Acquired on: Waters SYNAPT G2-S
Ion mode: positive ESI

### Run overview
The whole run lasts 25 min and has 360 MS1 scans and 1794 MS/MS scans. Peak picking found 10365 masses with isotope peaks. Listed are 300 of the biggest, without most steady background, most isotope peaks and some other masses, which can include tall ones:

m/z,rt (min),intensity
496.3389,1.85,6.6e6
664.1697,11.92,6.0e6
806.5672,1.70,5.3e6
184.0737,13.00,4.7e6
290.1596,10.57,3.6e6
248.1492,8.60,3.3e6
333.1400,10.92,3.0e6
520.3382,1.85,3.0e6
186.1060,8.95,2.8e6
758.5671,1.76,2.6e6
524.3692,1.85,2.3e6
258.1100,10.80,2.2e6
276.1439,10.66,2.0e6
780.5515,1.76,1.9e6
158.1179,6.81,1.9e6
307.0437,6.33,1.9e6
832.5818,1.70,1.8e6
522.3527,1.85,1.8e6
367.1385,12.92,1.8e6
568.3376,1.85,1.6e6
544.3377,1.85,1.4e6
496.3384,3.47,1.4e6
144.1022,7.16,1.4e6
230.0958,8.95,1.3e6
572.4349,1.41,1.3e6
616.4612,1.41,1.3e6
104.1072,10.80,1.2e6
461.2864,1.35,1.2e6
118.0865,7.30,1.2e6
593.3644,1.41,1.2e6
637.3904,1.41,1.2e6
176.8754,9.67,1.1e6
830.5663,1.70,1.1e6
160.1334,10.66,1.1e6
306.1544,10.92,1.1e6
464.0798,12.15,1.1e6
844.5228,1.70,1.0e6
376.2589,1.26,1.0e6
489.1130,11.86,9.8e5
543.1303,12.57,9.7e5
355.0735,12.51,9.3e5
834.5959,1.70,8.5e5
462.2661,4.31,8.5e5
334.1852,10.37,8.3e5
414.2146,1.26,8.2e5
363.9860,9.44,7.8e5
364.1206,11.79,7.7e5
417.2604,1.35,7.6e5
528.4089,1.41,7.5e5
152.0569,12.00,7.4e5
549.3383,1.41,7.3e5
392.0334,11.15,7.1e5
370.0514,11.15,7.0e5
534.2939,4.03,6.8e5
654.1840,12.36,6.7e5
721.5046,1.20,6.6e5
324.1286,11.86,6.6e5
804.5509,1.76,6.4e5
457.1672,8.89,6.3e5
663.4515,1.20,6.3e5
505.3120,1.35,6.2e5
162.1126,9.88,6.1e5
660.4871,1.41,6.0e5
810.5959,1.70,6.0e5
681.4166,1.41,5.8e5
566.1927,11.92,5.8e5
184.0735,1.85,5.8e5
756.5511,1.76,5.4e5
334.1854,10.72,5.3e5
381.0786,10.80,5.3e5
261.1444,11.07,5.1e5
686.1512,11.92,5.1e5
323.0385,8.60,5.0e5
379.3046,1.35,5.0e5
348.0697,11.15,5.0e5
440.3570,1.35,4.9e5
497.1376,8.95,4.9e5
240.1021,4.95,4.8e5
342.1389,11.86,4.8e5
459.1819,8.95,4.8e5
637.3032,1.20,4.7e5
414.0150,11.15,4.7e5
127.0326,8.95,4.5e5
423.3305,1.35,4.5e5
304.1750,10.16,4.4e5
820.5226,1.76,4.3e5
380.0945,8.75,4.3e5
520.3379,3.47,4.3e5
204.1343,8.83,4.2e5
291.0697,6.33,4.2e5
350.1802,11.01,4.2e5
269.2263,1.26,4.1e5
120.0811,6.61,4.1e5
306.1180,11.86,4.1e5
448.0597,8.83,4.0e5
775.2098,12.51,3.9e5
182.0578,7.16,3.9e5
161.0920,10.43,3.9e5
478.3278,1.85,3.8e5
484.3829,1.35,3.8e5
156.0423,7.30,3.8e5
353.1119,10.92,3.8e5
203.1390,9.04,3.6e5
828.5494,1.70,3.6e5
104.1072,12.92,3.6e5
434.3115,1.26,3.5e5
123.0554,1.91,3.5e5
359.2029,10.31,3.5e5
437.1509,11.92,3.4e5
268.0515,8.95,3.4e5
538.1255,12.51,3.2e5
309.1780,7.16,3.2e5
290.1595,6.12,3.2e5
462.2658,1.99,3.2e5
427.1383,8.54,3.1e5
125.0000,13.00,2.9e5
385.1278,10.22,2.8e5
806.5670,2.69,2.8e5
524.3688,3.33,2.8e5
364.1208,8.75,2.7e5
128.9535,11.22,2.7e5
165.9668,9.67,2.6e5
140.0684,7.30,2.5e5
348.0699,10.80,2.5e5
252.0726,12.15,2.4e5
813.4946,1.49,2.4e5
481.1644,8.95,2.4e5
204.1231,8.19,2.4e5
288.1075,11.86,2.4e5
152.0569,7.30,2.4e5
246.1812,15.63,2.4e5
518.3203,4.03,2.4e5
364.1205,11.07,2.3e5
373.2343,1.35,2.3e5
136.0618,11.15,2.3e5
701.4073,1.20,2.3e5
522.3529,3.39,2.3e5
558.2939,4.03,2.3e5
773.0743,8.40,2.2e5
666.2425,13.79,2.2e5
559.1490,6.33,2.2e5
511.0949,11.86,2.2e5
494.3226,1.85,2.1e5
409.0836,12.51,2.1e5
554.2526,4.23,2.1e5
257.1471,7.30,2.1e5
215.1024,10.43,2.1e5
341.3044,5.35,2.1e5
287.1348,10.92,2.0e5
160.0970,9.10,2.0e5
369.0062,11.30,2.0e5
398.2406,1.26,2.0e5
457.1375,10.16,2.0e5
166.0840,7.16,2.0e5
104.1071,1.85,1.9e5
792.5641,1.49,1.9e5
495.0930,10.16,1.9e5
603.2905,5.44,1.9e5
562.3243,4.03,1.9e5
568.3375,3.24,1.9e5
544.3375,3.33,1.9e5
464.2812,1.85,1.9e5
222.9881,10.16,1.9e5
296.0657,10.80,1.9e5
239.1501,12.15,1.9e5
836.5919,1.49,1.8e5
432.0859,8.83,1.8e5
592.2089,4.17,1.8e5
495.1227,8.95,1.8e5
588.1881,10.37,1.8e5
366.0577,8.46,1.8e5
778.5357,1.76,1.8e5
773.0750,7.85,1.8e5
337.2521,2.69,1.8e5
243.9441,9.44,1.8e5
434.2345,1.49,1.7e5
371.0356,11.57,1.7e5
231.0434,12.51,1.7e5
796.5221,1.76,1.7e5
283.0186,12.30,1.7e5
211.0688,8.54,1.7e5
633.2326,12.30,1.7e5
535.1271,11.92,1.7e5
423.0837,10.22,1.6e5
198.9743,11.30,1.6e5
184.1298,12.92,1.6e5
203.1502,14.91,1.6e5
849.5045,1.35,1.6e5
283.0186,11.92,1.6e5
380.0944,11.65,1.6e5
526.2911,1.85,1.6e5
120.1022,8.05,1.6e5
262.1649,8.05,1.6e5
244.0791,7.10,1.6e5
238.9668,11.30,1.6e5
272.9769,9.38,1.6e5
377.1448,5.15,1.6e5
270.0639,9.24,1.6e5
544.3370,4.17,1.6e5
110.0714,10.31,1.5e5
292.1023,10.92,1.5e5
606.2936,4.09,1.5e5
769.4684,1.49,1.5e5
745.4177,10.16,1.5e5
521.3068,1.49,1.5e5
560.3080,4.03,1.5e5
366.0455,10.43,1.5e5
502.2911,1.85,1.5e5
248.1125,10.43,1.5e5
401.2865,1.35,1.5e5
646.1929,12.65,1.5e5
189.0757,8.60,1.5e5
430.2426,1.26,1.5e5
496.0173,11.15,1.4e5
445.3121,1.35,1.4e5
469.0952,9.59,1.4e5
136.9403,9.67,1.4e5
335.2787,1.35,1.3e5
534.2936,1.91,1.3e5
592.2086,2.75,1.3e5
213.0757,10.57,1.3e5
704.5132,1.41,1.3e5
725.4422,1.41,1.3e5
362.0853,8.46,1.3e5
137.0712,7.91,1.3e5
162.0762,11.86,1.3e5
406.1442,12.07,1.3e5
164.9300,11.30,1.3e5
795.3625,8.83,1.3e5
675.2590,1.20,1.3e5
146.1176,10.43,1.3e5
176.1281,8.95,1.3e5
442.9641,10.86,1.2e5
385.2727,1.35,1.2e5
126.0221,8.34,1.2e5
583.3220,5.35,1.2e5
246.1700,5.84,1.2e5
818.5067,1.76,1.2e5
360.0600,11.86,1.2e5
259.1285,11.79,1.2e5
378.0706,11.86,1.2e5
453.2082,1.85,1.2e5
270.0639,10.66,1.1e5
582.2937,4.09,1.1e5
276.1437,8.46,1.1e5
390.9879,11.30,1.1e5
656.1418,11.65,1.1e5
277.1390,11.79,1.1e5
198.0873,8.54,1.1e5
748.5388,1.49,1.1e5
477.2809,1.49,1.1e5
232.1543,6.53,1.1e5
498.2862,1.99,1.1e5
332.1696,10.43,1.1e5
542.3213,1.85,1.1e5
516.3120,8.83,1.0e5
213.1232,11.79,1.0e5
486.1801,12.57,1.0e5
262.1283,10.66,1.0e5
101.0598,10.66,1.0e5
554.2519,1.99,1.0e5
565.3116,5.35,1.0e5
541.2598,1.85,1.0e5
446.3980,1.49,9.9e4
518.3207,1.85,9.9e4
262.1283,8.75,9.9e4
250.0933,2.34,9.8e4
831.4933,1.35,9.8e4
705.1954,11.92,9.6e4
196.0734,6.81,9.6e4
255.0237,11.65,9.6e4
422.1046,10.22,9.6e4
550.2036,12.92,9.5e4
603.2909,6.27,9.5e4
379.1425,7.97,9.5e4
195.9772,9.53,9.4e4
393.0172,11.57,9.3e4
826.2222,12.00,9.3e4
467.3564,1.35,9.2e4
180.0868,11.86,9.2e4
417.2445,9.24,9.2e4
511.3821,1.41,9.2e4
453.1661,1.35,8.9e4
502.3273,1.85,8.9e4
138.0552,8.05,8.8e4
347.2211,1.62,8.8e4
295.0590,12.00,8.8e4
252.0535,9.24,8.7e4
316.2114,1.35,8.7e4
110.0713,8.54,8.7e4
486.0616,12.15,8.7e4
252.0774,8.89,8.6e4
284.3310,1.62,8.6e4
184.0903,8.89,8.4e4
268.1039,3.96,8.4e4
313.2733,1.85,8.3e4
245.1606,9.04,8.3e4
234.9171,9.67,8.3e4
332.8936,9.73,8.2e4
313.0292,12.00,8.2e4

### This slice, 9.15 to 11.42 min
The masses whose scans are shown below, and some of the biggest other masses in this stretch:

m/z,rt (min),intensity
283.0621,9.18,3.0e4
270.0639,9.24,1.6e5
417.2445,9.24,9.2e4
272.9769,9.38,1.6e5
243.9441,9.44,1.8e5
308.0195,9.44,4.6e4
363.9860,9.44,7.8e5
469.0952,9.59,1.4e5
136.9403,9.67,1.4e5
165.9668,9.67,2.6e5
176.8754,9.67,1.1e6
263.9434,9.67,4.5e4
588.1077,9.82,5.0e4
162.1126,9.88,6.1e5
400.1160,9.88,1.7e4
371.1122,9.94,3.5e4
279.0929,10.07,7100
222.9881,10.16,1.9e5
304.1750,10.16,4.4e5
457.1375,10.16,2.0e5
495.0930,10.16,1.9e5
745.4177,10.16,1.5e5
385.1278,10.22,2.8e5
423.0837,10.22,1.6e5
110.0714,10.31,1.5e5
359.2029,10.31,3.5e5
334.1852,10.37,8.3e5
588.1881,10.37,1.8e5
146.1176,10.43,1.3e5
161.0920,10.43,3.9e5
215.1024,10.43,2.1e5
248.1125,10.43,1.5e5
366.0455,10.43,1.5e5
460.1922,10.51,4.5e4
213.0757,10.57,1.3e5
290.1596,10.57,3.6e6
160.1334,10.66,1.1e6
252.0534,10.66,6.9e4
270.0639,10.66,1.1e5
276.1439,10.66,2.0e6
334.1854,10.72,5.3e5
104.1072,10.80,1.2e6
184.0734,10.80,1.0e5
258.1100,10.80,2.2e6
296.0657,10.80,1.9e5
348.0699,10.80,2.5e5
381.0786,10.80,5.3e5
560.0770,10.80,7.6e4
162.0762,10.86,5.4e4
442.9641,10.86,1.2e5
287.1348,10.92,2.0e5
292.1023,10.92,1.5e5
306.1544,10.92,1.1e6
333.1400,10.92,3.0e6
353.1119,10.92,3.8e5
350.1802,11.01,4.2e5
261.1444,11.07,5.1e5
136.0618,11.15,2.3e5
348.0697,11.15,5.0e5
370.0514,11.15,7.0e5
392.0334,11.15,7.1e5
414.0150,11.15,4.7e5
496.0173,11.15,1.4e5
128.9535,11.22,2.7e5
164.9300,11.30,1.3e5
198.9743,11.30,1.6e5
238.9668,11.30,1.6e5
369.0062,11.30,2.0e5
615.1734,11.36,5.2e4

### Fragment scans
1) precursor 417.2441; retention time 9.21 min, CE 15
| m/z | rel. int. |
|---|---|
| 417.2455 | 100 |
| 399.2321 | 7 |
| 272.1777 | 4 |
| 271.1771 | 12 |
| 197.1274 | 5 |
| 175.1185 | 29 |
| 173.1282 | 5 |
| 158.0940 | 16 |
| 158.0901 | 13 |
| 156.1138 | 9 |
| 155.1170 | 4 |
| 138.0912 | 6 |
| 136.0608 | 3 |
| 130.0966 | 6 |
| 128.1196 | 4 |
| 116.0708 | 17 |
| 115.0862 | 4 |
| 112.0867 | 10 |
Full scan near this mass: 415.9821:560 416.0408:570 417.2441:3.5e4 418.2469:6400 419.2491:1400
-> Ion C17H33N6O6+, likely [M+H]+ of C17H32N6O6; structure open. Class: Polypeptides.
Peak assignments: 417.2455 = C17H33N6O6+ (precursor); 271.1771 = C12H23N4O3+ (C5H10N2O3 lost); 175.1185 = C6H15N4O2+; 173.1282 = C8H17N2O2+; 156.1138 = C7H14N3O+; 138.0912 = C8H12NO+; 116.0708 = C5H10NO2+; 115.0862 = C5H11N2O+; 112.0867 = C5H10N3+

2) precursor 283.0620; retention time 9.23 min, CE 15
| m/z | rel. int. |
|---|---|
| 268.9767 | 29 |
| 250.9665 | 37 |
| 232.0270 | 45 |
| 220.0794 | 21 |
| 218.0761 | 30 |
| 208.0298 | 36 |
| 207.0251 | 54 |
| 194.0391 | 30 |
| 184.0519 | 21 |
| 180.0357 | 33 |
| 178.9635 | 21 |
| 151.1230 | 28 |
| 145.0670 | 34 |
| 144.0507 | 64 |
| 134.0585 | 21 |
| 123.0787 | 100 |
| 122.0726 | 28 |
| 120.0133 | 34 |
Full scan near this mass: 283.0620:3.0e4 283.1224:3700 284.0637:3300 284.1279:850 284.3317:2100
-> Losses from the precursor: C2H5NO2 to 208.0298.

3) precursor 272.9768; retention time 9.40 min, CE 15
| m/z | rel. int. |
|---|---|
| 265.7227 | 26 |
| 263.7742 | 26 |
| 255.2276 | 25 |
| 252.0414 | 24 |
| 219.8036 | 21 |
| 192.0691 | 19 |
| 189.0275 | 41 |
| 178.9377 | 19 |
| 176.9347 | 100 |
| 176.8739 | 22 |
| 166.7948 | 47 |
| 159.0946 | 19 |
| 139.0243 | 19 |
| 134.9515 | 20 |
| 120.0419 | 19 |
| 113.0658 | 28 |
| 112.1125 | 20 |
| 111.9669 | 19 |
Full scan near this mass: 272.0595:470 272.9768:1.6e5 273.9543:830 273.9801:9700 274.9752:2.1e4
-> No annotation.

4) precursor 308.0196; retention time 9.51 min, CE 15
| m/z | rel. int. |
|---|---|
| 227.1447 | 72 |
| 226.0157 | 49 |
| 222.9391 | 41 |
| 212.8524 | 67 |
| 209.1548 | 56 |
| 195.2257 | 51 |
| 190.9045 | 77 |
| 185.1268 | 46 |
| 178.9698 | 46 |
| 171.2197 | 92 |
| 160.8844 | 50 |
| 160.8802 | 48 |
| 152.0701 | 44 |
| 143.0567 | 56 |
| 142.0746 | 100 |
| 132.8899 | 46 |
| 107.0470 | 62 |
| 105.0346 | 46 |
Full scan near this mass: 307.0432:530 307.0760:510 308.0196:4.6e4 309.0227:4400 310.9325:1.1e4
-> Best ion formula, uncertain: C8H15KNO7S+. Another ion of the same compound would help confirm this. Much of the strong signal is not assigned to this ion.

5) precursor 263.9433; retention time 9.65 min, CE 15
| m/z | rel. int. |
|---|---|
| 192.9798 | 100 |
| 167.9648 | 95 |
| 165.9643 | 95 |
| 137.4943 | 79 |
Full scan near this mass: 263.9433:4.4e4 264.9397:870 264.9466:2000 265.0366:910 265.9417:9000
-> Best ion formula, uncertain: C4H5NNaO7P2+. This scan alone may not settle the call. Much of the strong signal is not assigned to this ion.

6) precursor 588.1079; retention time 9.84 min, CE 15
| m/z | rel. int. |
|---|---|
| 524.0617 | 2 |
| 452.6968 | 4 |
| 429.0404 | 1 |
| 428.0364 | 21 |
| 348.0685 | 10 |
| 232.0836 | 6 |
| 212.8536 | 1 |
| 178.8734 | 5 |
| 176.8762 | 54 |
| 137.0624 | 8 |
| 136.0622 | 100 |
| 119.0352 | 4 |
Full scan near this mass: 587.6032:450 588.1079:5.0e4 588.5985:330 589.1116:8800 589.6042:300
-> Ion C17H28N5O14P2+, likely [M+H]+ of C17H27N5O14P2; structure open. Class: Purine nucleotides.
Possible structures for C17H27N5O14P2 [M+H]+ (probability): 0.19 CCOC1OC(COP(=O)(O)OP(=O)(O)OCC2OC(n3cnc4c(N)ncnc43)C(O)C2O)C(O)C1O; 0.06 CCC1OC(OP(=O)(O)OP(=O)(O)OCC2OC(n3cnc4c(N)ncnc43)C(O)C2O)C(O)C(O)C1O (in silico); 0.75 something else
Peak assignments: 136.0622 = C5H6N5+

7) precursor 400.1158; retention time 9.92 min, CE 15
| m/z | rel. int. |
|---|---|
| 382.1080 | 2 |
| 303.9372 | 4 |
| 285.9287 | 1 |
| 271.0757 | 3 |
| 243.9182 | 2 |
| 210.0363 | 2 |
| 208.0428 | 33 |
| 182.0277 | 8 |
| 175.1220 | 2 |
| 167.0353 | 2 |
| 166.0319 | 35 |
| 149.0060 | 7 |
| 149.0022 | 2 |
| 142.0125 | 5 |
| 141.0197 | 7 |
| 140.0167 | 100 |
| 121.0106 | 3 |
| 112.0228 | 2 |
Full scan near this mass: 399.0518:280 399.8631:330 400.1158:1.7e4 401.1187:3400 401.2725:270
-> Tentatively CC(=O)Nc1ccc(O)c(SCC(NC(=O)CCC(N)C(=O)O)C(=O)O)c1 or a related isomer (C16H21N3O7S, [M+H]+).
Possible structures for C16H21N3O7S [M+H]+ (probability): 0.43 CC(=O)Nc1ccc(O)c(SCC(NC(=O)CCC(N)C(=O)O)C(=O)O)c1; 0.57 something else
Peak assignments: 208.0428 = C10H10NO2S+ (C6H12N2O5 lost); 182.0277 = C8H8NO2S+; 166.0319 = C8H8NOS+; 149.0060 = C8H5OS+; 142.0125 = C5H4NO4+; 140.0167 = C6H6NOS+

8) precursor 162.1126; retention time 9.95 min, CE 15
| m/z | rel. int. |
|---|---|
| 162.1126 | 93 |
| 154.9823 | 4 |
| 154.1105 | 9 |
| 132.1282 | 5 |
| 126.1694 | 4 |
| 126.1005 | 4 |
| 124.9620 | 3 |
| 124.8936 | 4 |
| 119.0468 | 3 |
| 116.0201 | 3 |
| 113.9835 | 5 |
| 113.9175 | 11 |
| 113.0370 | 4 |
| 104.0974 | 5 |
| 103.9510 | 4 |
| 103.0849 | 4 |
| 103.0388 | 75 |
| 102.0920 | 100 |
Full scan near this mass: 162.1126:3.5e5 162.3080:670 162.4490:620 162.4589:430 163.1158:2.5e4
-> The ion is C7H16NO3+.
Peak assignments: 162.1126 = C7H16NO3+ (precursor); 103.0388 = C4H7O3+ (C3H9N lost); 102.0920 = C5H12NO+ (C2H4O2 lost)

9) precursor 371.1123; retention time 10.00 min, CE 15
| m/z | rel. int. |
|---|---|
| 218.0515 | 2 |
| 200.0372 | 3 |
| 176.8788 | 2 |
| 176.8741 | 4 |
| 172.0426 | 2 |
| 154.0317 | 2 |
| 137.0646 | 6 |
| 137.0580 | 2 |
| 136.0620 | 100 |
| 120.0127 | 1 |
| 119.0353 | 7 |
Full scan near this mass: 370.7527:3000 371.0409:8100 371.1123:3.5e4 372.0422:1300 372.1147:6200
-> Ion C13H19N6O5S+, likely [M+H]+ of C13H18N6O5S; structure open. Class: 5'-deoxyribonucleosides.
Possible structures for C13H18N6O5S [M+H]+ (probability): 0.55 s-adenosyl-l-cysteine, Nc1ncnc2c1ncn2C1OC(CSCC(N)C(=O)O)C(O)C1O; 0.45 something else
Peak assignments: 136.0620 = C5H6N5+; 119.0353 = C5H3N4+

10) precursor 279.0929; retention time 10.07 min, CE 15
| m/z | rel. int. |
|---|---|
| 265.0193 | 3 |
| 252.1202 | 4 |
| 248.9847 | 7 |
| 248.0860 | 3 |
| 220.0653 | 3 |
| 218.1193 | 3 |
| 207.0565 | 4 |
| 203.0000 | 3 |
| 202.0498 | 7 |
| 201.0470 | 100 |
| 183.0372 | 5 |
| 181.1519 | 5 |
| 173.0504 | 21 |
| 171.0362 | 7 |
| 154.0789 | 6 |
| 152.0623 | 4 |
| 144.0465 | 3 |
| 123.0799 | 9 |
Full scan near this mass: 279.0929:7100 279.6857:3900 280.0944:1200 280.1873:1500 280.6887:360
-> [M+H]+ of C18H15OP; best candidate, uncertain: Triphenylphosphine oxide, O=P(c1ccccc1)(c1ccccc1)c1ccccc1. Class: Benzene and substituted derivatives. This scan alone may not settle the call.
Possible structures for C18H15OP [M+H]+ (probability): 0.52 Triphenylphosphine oxide, O=P(c1ccccc1)(c1ccccc1)c1ccccc1; 0.48 something else
Peak assignments: 201.0470 = C12H10OP+ (C6H6 lost)

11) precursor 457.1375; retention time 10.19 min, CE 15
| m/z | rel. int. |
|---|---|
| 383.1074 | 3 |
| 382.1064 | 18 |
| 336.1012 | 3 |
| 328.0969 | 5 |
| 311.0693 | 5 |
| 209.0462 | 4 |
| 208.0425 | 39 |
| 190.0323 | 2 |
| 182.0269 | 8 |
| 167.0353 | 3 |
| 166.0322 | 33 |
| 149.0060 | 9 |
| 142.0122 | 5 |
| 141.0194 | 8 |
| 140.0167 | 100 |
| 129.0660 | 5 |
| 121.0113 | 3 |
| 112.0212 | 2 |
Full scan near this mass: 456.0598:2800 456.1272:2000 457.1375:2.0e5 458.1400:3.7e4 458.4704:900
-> Ion C18H25N4O8S+, likely [M+H]+ of C18H24N4O8S; structure open. Class: Carboxylic acids and derivatives.
Possible structures for C18H24N4O8S [M+H]+ (probability): 0.52 acetaminophen glutathione conjugate, CC(=O)Nc1ccc(O)c(SCC(NC(=O)CCC(N)C(=O)O)C(=O)NCC(=O)O)c1; 0.48 something else
Peak assignments: 382.1064 = C16H20N3O6S+ (C2H5NO2 lost); 328.0969 = C13H18N3O5S+ (C5H7NO3 lost); 311.0693 = C13H15N2O5S+ (C5H10N2O3 lost); 208.0425 = C10H10NO2S+; 182.0269 = C8H8NO2S+; 166.0322 = C8H8NOS+; 149.0060 = C8H5OS+; 140.0167 = C6H6NOS+; 129.0660 = C5H9N2O2+

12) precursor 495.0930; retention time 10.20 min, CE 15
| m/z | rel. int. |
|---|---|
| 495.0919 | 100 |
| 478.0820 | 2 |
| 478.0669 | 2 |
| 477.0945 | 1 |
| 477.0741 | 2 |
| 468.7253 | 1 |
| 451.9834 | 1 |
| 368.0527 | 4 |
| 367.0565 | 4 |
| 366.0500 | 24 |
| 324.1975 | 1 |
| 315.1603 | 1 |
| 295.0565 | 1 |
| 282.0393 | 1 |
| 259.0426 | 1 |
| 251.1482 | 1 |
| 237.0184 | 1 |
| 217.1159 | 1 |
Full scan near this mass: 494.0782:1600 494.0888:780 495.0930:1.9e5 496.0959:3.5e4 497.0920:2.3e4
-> Appears at about the same time as scan 11, and the two masses fit one molecule, C18H24N4O8S, as [M+H]+ there and [M+K]+ here. Tentatively acetaminophen glutathione conjugate, CC(=O)Nc1ccc(O)c(SCC(NC(=O)CCC(N)C(=O)O)C(=O)NCC(=O)O)c1 or a related isomer (C18H24N4O8S, [M+K]+). Class: Carboxylic acids and derivatives. Another ion of the same compound would help confirm this.
Peak assignments: 495.0919 = C18H24KN4O8S+ (precursor); 478.0669 = C18H21KN3O8S+ (NH3 lost); 315.1603 = C15H24KN4O+ (C3O7S lost)

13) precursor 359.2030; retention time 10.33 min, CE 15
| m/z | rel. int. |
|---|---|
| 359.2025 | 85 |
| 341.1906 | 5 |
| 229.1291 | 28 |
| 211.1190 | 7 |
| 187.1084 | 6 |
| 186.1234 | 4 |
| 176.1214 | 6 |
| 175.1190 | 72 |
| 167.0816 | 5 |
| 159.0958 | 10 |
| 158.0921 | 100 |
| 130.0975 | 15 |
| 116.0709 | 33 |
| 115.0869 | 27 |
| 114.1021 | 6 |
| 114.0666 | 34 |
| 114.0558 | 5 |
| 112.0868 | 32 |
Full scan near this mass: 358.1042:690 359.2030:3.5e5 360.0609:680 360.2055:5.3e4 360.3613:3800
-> Ion C14H27N6O5+, likely [M+H]+ of C14H26N6O5; structure open.
Peak assignments: 359.2025 = C14H27N6O5+ (precursor); 229.1291 = C9H17N4O3+ (C5H10N2O2 lost); 211.1190 = C9H15N4O2+ (C5H12N2O3 lost); 187.1084 = C8H15N2O3+ (C6H12N4O2 lost); 186.1234 = C8H16N3O2+ (C6H11N3O3 lost); 175.1190 = C6H15N4O2+ (C8H12N2O3 lost); 167.0816 = C8H11N2O2+ (C6H16N4O3 lost); 158.0921 = C6H12N3O2+; 130.0975 = C5H12N3O+; 116.0709 = C5H10NO2+; 115.0869 = C5H11N2O+; 114.1021 = C5H12N3+; 114.0666 = C4H8N3O+; 114.0558 = C5H8NO2+; 112.0868 = C5H10N3+

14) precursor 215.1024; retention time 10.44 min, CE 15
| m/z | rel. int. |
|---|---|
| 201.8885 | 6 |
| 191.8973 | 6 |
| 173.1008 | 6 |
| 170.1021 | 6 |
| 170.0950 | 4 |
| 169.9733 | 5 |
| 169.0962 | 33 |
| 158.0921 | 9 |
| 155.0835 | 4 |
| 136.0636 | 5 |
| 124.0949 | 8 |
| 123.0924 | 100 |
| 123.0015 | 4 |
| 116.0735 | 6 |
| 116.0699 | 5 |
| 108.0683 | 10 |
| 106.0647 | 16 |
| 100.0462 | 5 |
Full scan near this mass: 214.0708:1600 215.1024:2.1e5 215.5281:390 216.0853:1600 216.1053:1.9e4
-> Best ion formula, uncertain: C9H15N2O4+.
Peak assignments: 169.0962 = C8H13N2O2+ (CH2O2 lost); 123.0924 = C7H11N2+ (C2H4O4 lost); 116.0699 = C5H10NO2+ (C4H5NO2 lost); 106.0647 = C7H8N+ (C2H7NO4 lost)

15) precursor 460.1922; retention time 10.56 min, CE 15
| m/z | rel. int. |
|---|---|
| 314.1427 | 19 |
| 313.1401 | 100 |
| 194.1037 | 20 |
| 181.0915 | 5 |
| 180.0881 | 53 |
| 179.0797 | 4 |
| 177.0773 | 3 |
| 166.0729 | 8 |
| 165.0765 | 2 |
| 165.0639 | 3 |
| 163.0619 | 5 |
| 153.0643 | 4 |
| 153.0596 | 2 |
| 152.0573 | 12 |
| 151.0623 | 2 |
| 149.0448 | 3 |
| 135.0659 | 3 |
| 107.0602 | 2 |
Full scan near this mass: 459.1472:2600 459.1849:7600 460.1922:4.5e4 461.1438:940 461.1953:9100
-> 5-methyltetrahydrofolic acid, CN1c2c(nc(N)[nH]c2=O)NCC1CNc1ccc(C(=O)NC(CCC(=O)O)C(=O)O)cc1; C20H25N7O6, [M+H]+. No standard was run. Class: Pteridines and derivatives.
Possible structures for C20H25N7O6 [M+H]+ (probability): 0.93 5-methyltetrahydrofolic acid, CN1c2c(nc(N)[nH]c2=O)NCC1CNc1ccc(C(=O)NC(CCC(=O)O)C(=O)O)cc1; 0.07 something else
Peak assignments: 166.0729 = C6H8N5O+; 163.0619 = C7H7N4O+; 152.0573 = C5H6N5O+

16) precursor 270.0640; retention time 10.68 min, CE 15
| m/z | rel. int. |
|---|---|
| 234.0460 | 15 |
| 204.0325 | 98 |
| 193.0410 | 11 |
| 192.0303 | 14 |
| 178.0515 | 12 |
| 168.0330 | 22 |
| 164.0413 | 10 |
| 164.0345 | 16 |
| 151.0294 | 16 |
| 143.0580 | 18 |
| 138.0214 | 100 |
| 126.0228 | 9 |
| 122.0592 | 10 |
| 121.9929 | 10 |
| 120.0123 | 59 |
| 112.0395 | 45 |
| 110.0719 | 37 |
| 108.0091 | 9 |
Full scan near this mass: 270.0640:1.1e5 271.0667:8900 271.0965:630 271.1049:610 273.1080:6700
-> The ion is C8H16NO7S+.
Possible structures for C8H17NO8S [M+H-H2O]+ (probability): 0.20 O=C(CNCCS(=O)(=O)O)C(O)C(O)C(O)CO; 0.80 something else
Peak assignments: 204.0325 = C7H10NO4S+; 168.0330 = C4H10NO4S+ (C4H6O3 lost); 164.0345 = C8H6NO3+; 138.0214 = C3H8NO3S+ (C5H8O4 lost); 126.0228 = C2H8NO3S+ (C6H8O4 lost); 122.0592 = C7H8NO+; 120.0123 = C3H6NO2S+ (C5H10O5 lost); 112.0395 = C5H6NO2+

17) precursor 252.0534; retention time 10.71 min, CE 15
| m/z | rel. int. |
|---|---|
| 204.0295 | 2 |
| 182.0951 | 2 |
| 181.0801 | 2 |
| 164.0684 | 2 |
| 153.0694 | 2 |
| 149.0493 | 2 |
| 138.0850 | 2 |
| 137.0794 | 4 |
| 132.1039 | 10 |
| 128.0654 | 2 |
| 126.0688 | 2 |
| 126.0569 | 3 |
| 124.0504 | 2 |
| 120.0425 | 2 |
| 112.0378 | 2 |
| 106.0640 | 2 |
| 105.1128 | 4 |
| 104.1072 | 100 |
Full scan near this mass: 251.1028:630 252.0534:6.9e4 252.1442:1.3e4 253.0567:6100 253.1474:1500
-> The ion is C8H14NO6S+. Another ion of the same compound would help confirm this.
Peak assignments: 104.1072 = C5H14NO+ (C3O5S lost)

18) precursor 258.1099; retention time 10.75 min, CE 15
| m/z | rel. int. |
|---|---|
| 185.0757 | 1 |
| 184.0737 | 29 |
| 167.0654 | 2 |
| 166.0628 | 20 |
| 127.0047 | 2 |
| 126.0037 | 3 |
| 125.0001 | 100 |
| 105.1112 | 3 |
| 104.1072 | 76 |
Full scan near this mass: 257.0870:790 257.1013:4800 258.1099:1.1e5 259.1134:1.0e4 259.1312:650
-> The ion is C8H21NO6P+. Class: Glycerophospholipids.
Peak assignments: 184.0737 = C5H15NO4P+ (C3H6O2 lost); 166.0628 = C5H13NO3P+ (C3H8O3 lost); 125.0001 = C2H6O4P+ (C6H15NO2 lost); 104.1072 = C5H14NO+ (C3H7O5P lost)

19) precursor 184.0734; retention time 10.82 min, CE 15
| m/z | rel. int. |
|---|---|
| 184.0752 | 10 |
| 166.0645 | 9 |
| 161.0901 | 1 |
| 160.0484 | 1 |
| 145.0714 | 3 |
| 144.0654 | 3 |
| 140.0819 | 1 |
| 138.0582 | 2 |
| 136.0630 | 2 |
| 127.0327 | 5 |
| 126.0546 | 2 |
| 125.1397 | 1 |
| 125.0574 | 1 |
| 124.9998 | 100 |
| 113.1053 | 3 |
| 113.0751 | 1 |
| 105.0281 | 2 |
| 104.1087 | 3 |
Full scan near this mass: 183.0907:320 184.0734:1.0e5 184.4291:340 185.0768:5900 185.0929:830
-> The ion is C5H15NO4P+. May be an in-source fragment.
Peak assignments: 184.0752 = C5H15NO4P+ (precursor); 124.9998 = C2H6O4P+ (C3H9N lost)

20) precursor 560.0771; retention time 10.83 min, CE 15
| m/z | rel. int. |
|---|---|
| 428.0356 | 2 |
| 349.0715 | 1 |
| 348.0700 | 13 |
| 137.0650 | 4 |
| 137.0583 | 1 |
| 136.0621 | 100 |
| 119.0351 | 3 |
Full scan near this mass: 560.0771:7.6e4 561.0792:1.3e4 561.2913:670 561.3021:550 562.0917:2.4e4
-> Adenosine 5'-diphosphoribose, Nc1ncnc2c1ncn2C1OC(COP(=O)(O)OP(=O)(O)OCC(O)C(O)C(O)C=O)C(O)C1O or a close isomer (C15H23N5O14P2, [M+H]+). This scan alone may not settle the call.
Possible structures for C15H23N5O14P2 [M+H]+ (probability): 0.12 Adenosine 5'-diphosphoribose, Nc1ncnc2c1ncn2C1OC(COP(=O)(O)OP(=O)(O)OCC2OC(O)C(O)C2O)C(O)C1O; 0.88 something else
Peak assignments: 136.0621 = C5H6N5+

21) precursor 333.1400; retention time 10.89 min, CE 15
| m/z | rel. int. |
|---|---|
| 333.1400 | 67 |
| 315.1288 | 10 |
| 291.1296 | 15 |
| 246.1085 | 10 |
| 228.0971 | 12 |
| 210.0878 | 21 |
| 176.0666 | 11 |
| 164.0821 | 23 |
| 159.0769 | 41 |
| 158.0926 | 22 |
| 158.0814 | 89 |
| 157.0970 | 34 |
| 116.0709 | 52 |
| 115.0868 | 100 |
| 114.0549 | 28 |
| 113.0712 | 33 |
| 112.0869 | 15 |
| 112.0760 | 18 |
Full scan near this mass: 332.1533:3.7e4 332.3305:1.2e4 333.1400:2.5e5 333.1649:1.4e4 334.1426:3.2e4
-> Ion C12H21N4O7+, likely [M+H]+ of C12H20N4O7; structure open. Class: Carboxylic acids and derivatives.
Possible structures for C12H20N4O7 [M+H]+ (probability): 0.22 CC(=O)NC(CCCNC(=N)NC(CC(=O)O)C(=O)O)C(=O)O (in silico); 0.78 something else
Peak assignments: 333.1400 = C12H21N4O7+ (precursor); 315.1288 = C12H19N4O6+ (H2O lost); 291.1296 = C10H19N4O6+ (C2H2O lost); 246.1085 = C9H16N3O5+ (C3H5NO2 lost); 228.0971 = C9H14N3O4+ (C3H7NO3 lost); 210.0878 = C9H12N3O3+ (C3H9NO4 lost); 176.0666 = C5H10N3O4+ (C7H11NO3 lost); 164.0821 = C8H10N3O+ (C4H11NO6 lost); 159.0769 = C6H11N2O3+ (C6H10N2O4 lost); 158.0926 = C6H12N3O2+ (C6H9NO5 lost); 158.0814 = C7H12NO3+ (C5H9N3O4 lost); 157.0970 = C7H13N2O2+ (C5H8N2O5 lost); 116.0709 = C5H10NO2+; 115.0868 = C5H11N2O+; 114.0549 = C5H8NO2+; 113.0712 = C5H9N2O+; 112.0869 = C5H10N3+; 112.0760 = C6H10NO+

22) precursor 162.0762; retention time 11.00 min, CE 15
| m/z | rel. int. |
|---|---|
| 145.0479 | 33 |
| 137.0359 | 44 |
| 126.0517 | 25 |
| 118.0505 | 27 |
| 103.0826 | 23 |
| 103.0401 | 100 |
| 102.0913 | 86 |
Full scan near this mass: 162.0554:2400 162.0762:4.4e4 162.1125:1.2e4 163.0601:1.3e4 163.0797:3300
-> The ion is C6H12NO4+.
Peak assignments: 118.0505 = C4H8NO3+ (C2H4O lost); 103.0401 = C4H7O3+ (C2H5NO lost)

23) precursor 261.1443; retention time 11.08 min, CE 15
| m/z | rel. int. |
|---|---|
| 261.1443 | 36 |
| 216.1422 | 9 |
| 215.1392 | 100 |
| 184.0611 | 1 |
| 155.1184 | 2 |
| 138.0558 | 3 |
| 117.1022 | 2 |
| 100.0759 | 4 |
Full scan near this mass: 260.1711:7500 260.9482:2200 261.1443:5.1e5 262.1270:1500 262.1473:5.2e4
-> Ion C11H21N2O5+, likely [M+H]+ of C11H20N2O5; structure open. Class: Carboxylic acids and derivatives.
Peak assignments: 261.1443 = C11H21N2O5+ (precursor); 215.1392 = C10H19N2O3+ (CH2O2 lost); 100.0759 = C5H10NO+ (C6H11NO4 lost)

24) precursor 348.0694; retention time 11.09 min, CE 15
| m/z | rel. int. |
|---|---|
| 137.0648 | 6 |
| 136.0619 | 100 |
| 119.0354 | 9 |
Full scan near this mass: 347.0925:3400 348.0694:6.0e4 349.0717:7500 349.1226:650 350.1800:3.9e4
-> [M+H]+ of C10H14N5O7P; probably adenosine 5'-monophosphate, Nc1ncnc2c1ncn2C1OC(COP(=O)(O)O)C(O)C1O or a near isomer.
Possible structures for C10H14N5O7P [M+H]+ (probability): 0.30 adenosine 5'-monophosphate, Nc1ncnc2c1ncn2C1OC(COP(=O)(O)O)C(O)C1O; 0.05 3'-AMP, Nc1ncnc2c1ncn2C1OC(CO)C(OP(=O)(O)O)C1O; 0.04 2'-Adenylic acid, Nc1ncnc2c1ncn2C1OC(CO)C(O)C1OP(=O)(O)O; 0.61 something else
Peak assignments: 136.0619 = C5H6N5+; 119.0354 = C5H3N4+

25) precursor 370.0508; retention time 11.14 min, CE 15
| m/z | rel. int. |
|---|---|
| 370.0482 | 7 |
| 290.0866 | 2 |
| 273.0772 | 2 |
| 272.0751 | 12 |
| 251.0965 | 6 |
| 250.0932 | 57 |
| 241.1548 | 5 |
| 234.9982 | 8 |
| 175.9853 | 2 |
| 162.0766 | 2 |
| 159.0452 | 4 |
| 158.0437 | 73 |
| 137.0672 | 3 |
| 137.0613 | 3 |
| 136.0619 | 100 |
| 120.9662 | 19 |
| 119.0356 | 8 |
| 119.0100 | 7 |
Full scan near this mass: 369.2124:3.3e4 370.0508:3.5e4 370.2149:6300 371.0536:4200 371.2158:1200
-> Appears at about the same time as scan 24, and the two masses fit one molecule, C10H14N5O7P, as [M+H]+ there and [M+Na]+ here. Formula C10H14N5O7P, ion [M+Na]+. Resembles adenosine 5'-monophosphate (Nc1ncnc2c1ncn2C1OC(COP(=O)(O)O)C(O)C1O) but not peak for peak; possibly an isomer.
Peak assignments: 290.0866 = C10H13N5NaO4+ (HPO3 lost); 272.0751 = C10H11N5NaO3+ (H3PO4 lost); 175.9853 = C3H3N3O4P+ (C7H11N2NaO3 lost); 136.0619 = C5H6N5+

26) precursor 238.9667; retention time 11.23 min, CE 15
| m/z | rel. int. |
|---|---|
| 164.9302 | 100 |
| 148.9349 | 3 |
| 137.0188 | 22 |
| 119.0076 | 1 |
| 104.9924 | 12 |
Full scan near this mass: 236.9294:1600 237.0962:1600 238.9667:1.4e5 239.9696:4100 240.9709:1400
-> Likely inorganic or metal-containing ion.

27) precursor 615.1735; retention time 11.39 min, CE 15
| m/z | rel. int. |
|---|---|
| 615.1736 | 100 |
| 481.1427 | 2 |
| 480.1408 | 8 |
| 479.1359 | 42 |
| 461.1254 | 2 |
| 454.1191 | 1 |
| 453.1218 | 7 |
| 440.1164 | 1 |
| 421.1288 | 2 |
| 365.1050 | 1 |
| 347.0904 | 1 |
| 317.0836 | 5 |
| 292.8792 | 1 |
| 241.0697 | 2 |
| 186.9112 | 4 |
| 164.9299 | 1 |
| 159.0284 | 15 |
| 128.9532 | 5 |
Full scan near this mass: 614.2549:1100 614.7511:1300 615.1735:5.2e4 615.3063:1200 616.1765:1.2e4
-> Best ion formula, uncertain: C22H32N4NaO15+.
Peak assignments: 615.1736 = C22H32N4NaO15+ (precursor); 421.1288 = C12H25N2O14+ (C10H7N2NaO lost)

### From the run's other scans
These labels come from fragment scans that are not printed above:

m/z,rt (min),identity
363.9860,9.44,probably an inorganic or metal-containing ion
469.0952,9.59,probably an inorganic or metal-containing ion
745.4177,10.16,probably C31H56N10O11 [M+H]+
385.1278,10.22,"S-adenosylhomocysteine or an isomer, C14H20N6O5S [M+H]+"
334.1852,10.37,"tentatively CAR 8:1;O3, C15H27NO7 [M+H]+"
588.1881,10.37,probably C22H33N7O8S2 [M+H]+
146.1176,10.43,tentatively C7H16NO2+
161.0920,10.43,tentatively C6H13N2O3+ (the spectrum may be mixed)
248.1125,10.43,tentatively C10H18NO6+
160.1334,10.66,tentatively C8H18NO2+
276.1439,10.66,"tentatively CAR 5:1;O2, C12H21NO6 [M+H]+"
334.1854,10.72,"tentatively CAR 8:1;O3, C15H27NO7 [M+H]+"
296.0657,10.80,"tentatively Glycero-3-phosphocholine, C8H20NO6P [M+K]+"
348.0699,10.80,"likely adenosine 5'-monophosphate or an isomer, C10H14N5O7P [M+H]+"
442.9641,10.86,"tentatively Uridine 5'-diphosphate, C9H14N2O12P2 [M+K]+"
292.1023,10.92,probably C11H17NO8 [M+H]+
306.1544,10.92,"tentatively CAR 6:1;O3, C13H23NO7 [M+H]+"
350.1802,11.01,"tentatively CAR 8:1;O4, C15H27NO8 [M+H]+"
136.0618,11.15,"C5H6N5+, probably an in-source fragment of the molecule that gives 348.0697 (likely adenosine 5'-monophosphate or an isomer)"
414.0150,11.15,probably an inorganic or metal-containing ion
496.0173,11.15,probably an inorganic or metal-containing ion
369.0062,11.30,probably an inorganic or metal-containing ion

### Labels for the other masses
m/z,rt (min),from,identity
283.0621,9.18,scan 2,unassigned
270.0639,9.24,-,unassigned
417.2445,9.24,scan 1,probably C17H32N6O6 [M+H]+
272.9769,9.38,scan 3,unassigned
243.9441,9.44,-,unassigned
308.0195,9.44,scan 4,tentatively C8H15KNO7S+ (the spectrum may be mixed)
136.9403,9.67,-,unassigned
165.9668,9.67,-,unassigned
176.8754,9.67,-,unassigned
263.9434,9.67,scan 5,tentatively C4H5NNaO7P2+ (the spectrum may be mixed)
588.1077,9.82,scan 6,probably C17H27N5O14P2 [M+H]+
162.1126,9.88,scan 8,C7H16NO3+
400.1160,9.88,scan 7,"tentatively CC(=O)Nc1ccc(O)c(SCC(NC(=O)CCC(N)C(=O)O)C(=O)O)c1 or an isomer, C16H21N3O7S [M+H]+"
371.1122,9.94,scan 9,probably C13H18N6O5S [M+H]+
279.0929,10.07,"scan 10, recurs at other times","tentatively Triphenylphosphine oxide, C18H15OP [M+H]+, usually a lab contaminant (perhaps background, or a peak's tail)"
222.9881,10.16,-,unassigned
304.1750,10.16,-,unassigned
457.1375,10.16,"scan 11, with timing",probably [M+H]+ of the molecule that gives 495.0930 (tentatively acetaminophen glutathione conjugate or an isomer)
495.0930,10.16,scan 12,"tentatively acetaminophen glutathione conjugate or an isomer, C18H24N4O8S [M+K]+"
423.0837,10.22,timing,probably [M+K]+ of the molecule that gives 385.1278 (S-adenosylhomocysteine or an isomer)
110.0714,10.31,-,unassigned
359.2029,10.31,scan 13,probably C14H26N6O5 [M+H]+
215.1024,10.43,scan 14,tentatively C9H15N2O4+
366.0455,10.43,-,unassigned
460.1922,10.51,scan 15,"5-methyltetrahydrofolic acid, C20H25N7O6 [M+H]+"
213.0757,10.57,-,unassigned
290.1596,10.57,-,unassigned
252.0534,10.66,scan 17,probably C8H14NO6S+
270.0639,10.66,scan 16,C8H16NO7S+
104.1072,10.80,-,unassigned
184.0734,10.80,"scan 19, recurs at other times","probably C5H15NO4P+ (perhaps background, or a peak's tail)"
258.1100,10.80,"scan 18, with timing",probably [M+H]+ of the molecule that gives 296.0657 (tentatively Glycero-3-phosphocholine)
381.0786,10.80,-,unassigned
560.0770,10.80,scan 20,"likely Adenosine 5'-diphosphoribose or an isomer, C15H23N5O14P2 [M+H]+"
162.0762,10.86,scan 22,C6H12NO4+
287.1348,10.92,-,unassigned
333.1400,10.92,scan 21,probably C12H20N4O7 [M+H]+
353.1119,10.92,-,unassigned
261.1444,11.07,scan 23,probably C11H20N2O5 [M+H]+
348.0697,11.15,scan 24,"likely adenosine 5'-monophosphate or an isomer, C10H14N5O7P [M+H]+"
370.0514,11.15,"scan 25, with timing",probably [M+Na]+ of the molecule that gives 348.0697 (likely adenosine 5'-monophosphate or an isomer)
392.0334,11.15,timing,probably [M+2Na-H]+ of the molecule that gives 348.0697 (likely adenosine 5'-monophosphate or an isomer)
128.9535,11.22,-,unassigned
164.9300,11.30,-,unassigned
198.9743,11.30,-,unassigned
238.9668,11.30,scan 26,probably an inorganic or metal-containing ion
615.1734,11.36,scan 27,tentatively C22H32N4NaO15+

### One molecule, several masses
- At 10.16 min, 2 masses probably come from one molecule, tentatively acetaminophen glutathione conjugate or an isomer (C18H24N4O8S): 495.0930 [M+K]+ and 457.1375 [M+H]+.
- At 10.22 min, 2 masses probably come from one molecule, S-adenosylhomocysteine or an isomer (C14H20N6O5S): 385.1278 [M+H]+ and 423.0837 [M+K]+.
- At 10.80 min, 2 masses probably come from one molecule, tentatively Glycero-3-phosphocholine (C8H20NO6P): 296.0657 [M+K]+ and 258.1100 [M+H]+.
- At 11.15 min, 4 masses probably come from one molecule, likely adenosine 5'-monophosphate or an isomer (C10H14N5O7P): 348.0697 [M+H]+, 370.0514 [M+Na]+, 392.0334 [M+2Na-H]+ and 136.0618 fragment.